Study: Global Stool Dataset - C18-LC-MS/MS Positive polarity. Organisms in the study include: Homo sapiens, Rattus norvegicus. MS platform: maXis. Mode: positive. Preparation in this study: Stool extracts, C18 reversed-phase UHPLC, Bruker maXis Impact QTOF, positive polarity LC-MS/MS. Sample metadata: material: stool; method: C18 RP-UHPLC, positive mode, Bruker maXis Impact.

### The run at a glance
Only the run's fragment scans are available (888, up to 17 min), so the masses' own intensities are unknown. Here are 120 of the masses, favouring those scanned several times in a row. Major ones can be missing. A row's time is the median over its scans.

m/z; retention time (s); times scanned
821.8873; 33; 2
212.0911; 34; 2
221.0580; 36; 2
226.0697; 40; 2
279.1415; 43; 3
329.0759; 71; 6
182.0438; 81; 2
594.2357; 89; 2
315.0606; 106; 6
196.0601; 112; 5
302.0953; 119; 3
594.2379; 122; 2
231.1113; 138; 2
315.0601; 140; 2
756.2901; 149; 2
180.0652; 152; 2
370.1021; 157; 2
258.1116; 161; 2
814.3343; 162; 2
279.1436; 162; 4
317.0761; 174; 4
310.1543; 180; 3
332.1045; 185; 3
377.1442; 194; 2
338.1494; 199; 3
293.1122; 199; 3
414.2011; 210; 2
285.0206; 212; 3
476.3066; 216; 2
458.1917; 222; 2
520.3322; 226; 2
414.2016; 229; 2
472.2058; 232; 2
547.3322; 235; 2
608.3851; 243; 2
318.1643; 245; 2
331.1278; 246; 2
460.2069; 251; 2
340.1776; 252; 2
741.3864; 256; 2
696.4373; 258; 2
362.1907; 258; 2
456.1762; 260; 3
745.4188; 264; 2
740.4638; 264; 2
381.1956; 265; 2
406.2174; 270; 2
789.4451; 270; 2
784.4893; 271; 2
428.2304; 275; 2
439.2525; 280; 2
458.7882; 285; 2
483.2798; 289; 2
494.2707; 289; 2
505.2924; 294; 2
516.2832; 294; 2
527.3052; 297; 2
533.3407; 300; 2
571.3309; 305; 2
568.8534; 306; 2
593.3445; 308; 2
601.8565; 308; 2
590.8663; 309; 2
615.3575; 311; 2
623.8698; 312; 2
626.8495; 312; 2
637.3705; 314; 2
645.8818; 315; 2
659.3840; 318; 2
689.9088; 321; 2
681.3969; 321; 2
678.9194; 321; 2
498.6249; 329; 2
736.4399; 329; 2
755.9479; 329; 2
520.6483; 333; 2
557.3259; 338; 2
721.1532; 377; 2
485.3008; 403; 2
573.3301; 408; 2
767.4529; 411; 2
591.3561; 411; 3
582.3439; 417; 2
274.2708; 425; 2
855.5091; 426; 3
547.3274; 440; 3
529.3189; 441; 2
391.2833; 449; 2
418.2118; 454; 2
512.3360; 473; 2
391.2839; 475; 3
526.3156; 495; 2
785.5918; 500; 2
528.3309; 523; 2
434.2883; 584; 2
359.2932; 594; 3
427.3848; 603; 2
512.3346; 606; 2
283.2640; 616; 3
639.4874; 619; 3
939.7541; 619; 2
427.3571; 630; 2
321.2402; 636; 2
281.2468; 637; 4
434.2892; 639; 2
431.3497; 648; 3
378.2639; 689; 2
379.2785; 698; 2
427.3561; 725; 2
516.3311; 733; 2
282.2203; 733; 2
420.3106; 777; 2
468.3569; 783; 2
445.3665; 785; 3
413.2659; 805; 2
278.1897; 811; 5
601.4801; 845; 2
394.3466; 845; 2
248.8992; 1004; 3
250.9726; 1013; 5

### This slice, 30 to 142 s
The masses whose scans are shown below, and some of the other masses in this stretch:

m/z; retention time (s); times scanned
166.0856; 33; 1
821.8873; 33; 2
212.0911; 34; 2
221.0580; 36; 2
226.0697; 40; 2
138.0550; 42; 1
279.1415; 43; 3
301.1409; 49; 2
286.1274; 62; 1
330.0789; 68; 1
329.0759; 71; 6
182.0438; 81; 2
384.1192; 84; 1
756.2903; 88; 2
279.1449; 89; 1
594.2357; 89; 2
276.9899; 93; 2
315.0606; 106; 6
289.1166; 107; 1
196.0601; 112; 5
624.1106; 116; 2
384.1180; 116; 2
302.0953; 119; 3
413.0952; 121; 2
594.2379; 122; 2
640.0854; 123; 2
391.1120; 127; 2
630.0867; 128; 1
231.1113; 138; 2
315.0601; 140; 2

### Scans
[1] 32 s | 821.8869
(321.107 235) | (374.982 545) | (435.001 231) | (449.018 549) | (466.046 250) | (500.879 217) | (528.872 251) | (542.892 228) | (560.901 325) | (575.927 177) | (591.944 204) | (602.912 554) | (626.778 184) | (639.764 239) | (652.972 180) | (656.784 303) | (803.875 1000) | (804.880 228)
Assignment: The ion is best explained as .

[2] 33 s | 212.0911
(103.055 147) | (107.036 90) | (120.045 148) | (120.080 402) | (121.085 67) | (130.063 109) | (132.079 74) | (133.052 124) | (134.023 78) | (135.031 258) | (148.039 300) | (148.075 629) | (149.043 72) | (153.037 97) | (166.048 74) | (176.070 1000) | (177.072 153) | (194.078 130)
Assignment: Fragments: 176.070 C10H10NO2+, 148.075 C9H10NO+, 120.080 C8H10N+. C10H14NO4+; most likely C10H13NO4 as [M+H]+. No structure assigned. Estimated probability 0.99. Class: Benzene and substituted derivatives.
Possible structures for C10H13NO4 [M+H]+ (probability):
CC(O)CNc1cc(C(=O)O)ccc1O, p=0.17
CC(O)CNc1c(O)cccc1C(=O)O, p=0.10
CC(O)CNc1ccc(O)c(C(=O)O)c1 (in silico), p=0.07
something else, p=0.66

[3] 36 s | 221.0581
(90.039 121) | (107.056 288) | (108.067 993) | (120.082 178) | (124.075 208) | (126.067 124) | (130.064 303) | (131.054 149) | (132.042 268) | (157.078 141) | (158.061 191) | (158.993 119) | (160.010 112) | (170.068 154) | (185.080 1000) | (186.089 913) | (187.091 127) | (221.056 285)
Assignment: Ion formula probably C10H10ClN4+. A better scan would help confirm this. Some main peaks are unassigned, so the spectrum may be mixed.

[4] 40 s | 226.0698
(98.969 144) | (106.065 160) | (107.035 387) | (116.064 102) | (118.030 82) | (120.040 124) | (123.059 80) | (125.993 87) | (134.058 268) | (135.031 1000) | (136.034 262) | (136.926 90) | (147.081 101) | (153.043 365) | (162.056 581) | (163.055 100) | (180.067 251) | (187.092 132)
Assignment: Assigned ions: 134.058 C8H8NO+, 107.035 C3H7O4+, 106.065 C7H8N+. C10H12NO5+; most likely C10H11NO5 as [M+H]+. No structure assigned. Estimated probability 0.77.

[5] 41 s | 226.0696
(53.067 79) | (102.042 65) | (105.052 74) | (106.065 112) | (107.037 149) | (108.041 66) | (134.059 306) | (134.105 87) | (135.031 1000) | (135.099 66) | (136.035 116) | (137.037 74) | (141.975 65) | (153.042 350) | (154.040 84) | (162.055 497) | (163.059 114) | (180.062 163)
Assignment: Fragments: 162.055 C9H8NO2+, 141.975 C4NO5+, 134.059 C8H8NO+, 106.065 C7H8N+. Ion formula probably C10H12NO5+. Estimated probability 0.53.

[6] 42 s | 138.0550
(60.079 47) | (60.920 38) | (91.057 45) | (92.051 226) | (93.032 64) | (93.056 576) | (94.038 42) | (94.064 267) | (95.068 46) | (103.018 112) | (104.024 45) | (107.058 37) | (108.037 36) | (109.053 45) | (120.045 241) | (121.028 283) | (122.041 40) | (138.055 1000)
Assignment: Composition C7H8NO2+; not identified further. Estimated probability 1.00.

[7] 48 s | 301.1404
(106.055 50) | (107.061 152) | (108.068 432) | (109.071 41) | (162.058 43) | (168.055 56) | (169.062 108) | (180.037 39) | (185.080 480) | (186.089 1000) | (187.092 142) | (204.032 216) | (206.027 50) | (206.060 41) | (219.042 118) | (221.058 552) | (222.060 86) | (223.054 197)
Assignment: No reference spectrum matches. No confident formula.

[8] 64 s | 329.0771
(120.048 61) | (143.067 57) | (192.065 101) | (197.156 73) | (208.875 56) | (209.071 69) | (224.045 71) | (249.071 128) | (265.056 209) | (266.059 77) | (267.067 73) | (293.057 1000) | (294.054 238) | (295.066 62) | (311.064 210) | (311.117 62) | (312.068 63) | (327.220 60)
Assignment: C16H13N2O6+; most likely C16H12N2O6 as [M+H]+. No structure assigned. A better scan would help confirm this. Estimated probability 0.92.
Possible structures for C16H12N2O6 [M+H]+ (probability):
Actinocin, Cc1c2oc3c(C)ccc(C(=O)O)c3nc-2c(C(=O)O)c(N)c1=O, p=0.10
something else, p=0.90

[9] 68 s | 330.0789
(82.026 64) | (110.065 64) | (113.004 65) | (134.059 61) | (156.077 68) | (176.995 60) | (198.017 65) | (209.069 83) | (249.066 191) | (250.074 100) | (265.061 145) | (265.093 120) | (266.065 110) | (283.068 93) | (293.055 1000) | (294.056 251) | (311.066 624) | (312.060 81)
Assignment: Ion formula probably C16H13N2O6+. The selected precursor is its M+1 isotope peak. Estimated probability 0.70.

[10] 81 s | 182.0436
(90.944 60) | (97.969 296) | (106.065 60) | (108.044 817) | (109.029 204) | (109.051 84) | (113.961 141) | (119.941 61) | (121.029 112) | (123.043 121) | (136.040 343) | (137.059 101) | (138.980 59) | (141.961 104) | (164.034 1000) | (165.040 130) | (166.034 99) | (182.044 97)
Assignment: Assigned ions: 164.034 C8H6NO3+, 136.040 C7H6NO2+, 109.029 C6H5O2+, 108.044 C6H6NO+. C8H8NO4+; most likely C8H7NO4 as [M+H]+. No structure assigned. Estimated probability 0.83.

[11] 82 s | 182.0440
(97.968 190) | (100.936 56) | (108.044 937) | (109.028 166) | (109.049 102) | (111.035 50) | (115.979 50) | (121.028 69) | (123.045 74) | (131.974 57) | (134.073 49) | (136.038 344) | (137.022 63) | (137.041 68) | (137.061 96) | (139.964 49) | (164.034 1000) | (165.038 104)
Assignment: C8H8NO4+; most likely C8H7NO4 as [M+H]+. No structure assigned. A better scan would help confirm this. Estimated probability 0.77.

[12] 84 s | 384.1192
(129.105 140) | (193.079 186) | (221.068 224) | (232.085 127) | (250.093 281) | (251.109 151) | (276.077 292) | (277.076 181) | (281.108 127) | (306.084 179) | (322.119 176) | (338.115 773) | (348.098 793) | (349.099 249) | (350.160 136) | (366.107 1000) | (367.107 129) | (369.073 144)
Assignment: C19H18N3O6+; most likely C19H17N3O6 as [M+H]+. No structure assigned. Estimated probability 0.74.
Possible structures for C19H17N3O6 [M+H]+ (probability):
COc1ccc(-c2ccc(C(=O)O)c(CO)c2)n2nc(C3(C(=O)O)CC3)nc12, p=0.39
something else, p=0.61

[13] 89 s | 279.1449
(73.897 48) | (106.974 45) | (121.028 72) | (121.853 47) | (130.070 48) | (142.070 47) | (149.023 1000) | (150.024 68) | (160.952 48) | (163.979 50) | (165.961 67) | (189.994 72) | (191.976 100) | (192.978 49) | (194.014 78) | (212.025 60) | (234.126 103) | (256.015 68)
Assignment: Ion formula probably C13H19N4O3+. This spectrum alone may not be enough to confirm it. Estimated probability 0.51.

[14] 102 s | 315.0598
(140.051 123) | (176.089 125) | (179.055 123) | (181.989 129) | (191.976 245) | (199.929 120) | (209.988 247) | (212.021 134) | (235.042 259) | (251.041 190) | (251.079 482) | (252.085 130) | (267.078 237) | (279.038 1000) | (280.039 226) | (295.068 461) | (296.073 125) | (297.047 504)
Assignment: Composition C15H11N2O6+; not identified further. A better scan would help confirm this. Some main peaks are unassigned, so the spectrum may be mixed.

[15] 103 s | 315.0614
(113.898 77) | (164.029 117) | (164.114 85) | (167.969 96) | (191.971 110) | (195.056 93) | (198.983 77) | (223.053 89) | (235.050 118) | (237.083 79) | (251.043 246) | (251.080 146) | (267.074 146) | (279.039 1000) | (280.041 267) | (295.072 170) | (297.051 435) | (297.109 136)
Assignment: Ion formula probably C15H11N2O6+. Estimated probability 0.55.

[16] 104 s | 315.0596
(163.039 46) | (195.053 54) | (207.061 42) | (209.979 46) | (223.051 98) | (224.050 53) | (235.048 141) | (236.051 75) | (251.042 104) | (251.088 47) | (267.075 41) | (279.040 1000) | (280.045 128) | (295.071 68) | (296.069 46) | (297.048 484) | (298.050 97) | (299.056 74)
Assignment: C15H11N2O6+; most likely C15H10N2O6 as [M+H]+. No structure assigned. Estimated probability 0.94.

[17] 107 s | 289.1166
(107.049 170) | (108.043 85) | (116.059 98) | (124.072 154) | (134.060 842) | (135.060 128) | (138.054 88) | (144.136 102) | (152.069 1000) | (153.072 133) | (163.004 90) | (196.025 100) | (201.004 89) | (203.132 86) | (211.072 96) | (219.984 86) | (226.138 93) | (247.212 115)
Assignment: Ion formula probably C15H17N2O4+. Estimated probability 0.53.

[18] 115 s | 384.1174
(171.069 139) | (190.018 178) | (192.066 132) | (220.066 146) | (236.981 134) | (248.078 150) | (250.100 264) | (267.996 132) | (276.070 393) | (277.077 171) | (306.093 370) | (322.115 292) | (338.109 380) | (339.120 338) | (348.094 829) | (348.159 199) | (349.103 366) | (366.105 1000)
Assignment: Assigned product ions: 366.105 C19H16N3O5+, 348.094 C19H14N3O4+, 338.109 C18H16N3O4+. Ion formula probably C19H18N3O6+. Estimated probability 0.56.
Possible structures for C19H17N3O6 [M+H]+ (probability):
COc1ccc(-c2ccc(C(=O)O)c(CO)c2)n2nc(C3(C(=O)O)CC3)nc12, p=0.39
something else, p=0.61

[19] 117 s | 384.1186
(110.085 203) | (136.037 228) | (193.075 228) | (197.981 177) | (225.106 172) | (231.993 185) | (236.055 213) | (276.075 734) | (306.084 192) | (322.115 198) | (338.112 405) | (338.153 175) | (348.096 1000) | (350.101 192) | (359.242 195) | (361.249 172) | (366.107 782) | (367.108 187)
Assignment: Fragments: 366.107 C19H16N3O5+, 348.096 C19H14N3O4+, 338.112 C18H16N3O4+, 276.075 C16H10N3O2+, 193.075 C13H9N2+, 136.037 C7H6NO2+. C19H18N3O6+; most likely C19H17N3O6 as [M+H]+. No structure assigned.

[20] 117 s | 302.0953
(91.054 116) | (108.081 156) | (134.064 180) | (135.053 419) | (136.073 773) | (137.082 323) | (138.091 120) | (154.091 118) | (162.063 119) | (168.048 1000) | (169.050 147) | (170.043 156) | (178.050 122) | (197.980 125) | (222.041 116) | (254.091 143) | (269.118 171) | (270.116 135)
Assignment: Ion formula probably C15H16N3O2S+.

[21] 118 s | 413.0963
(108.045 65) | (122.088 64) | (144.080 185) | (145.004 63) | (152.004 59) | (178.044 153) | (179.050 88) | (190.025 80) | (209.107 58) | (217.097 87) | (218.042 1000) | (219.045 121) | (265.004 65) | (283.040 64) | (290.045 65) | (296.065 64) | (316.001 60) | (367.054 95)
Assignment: Composition C18H18N2NaO8+; not identified further. A better scan would help confirm this. Estimated probability 0.92.

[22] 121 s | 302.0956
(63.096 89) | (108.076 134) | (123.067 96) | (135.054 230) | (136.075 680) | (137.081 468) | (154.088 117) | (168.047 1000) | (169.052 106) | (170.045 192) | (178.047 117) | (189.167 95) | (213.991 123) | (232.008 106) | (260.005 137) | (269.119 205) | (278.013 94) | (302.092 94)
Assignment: Ion formula probably C15H16N3O2S+. Estimated probability 0.55.
Possible structures for C15H15N3O2S [M+H]+ (probability):
Cc1c[nH]c(CSc2nc3ccc(O)cc3[nH]2)c(C)c1=O, p=0.39
something else, p=0.61

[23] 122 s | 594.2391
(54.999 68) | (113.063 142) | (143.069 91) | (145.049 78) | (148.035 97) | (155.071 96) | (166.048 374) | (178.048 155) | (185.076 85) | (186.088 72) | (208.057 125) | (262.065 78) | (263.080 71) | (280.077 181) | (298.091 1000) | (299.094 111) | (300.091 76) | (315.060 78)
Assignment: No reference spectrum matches. No confident formula.

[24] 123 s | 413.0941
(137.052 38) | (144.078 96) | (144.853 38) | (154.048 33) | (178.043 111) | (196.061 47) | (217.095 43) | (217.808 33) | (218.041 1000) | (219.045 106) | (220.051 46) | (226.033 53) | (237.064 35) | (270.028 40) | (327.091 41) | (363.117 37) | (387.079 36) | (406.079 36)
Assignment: Composition C18H18N2NaO8+; not identified further. A better scan would help confirm this. Estimated probability 0.93.

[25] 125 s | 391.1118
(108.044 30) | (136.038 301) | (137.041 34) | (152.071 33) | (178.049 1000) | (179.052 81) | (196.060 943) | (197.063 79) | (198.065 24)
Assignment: Fragment formulas: 196.060 C9H10NO4+, 178.049 C9H8NO3+, 136.038 C7H6NO2+. Composition C18H19N2O8+; not identified further. Estimated probability 1.00. Class: Benzene and substituted derivatives.

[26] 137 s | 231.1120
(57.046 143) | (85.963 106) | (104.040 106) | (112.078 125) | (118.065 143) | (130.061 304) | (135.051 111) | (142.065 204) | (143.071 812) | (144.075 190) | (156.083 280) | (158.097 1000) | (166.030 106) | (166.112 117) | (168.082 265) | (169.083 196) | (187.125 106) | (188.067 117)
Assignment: Assigned product ions: 142.065 C10H8N+, 118.065 C8H8N+. C13H15N2O2+; most likely C13H14N2O2 as [M+H]+. No structure assigned.

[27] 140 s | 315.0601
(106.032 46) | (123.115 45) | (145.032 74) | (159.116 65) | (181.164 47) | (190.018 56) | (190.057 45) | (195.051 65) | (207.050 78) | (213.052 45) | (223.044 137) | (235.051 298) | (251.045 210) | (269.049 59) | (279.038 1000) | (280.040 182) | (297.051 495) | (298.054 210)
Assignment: Ion formula probably C15H11N2O6+. A better scan would help confirm this. Estimated probability 0.89.

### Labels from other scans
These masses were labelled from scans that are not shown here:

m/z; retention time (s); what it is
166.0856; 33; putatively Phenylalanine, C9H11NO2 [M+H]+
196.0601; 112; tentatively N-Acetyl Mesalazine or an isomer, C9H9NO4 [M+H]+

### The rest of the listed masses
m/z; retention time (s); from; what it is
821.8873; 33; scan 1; unknown
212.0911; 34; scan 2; probably C10H13NO4 [M+H]+
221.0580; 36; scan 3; tentatively C10H10ClN4+ (the spectrum may be mixed)
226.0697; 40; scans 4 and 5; probably C10H11NO5 [M+H]+
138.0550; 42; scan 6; C7H8NO2+
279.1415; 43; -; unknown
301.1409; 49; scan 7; unknown
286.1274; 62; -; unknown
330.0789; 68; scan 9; perhaps an isotope peak of C16H13N2O6+
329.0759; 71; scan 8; probably C16H12N2O6 [M+H]+
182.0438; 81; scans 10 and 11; probably C8H7NO4 [M+H]+
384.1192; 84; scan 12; probably C19H17N3O6 [M+H]+
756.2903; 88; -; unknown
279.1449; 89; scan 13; tentatively C13H19N4O3+
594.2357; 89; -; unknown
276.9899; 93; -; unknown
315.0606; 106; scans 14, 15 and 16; probably C15H10N2O6 [M+H]+
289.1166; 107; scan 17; tentatively C15H17N2O4+
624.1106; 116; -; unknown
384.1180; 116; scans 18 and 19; probably C19H17N3O6 [M+H]+
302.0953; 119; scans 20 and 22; tentatively C15H16N3O2S+
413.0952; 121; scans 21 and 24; probably C18H18N2NaO8+
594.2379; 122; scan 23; unknown
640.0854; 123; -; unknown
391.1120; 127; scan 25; C18H19N2O8+
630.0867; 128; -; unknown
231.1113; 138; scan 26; probably C13H14N2O2 [M+H]+
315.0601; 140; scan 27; tentatively C15H11N2O6+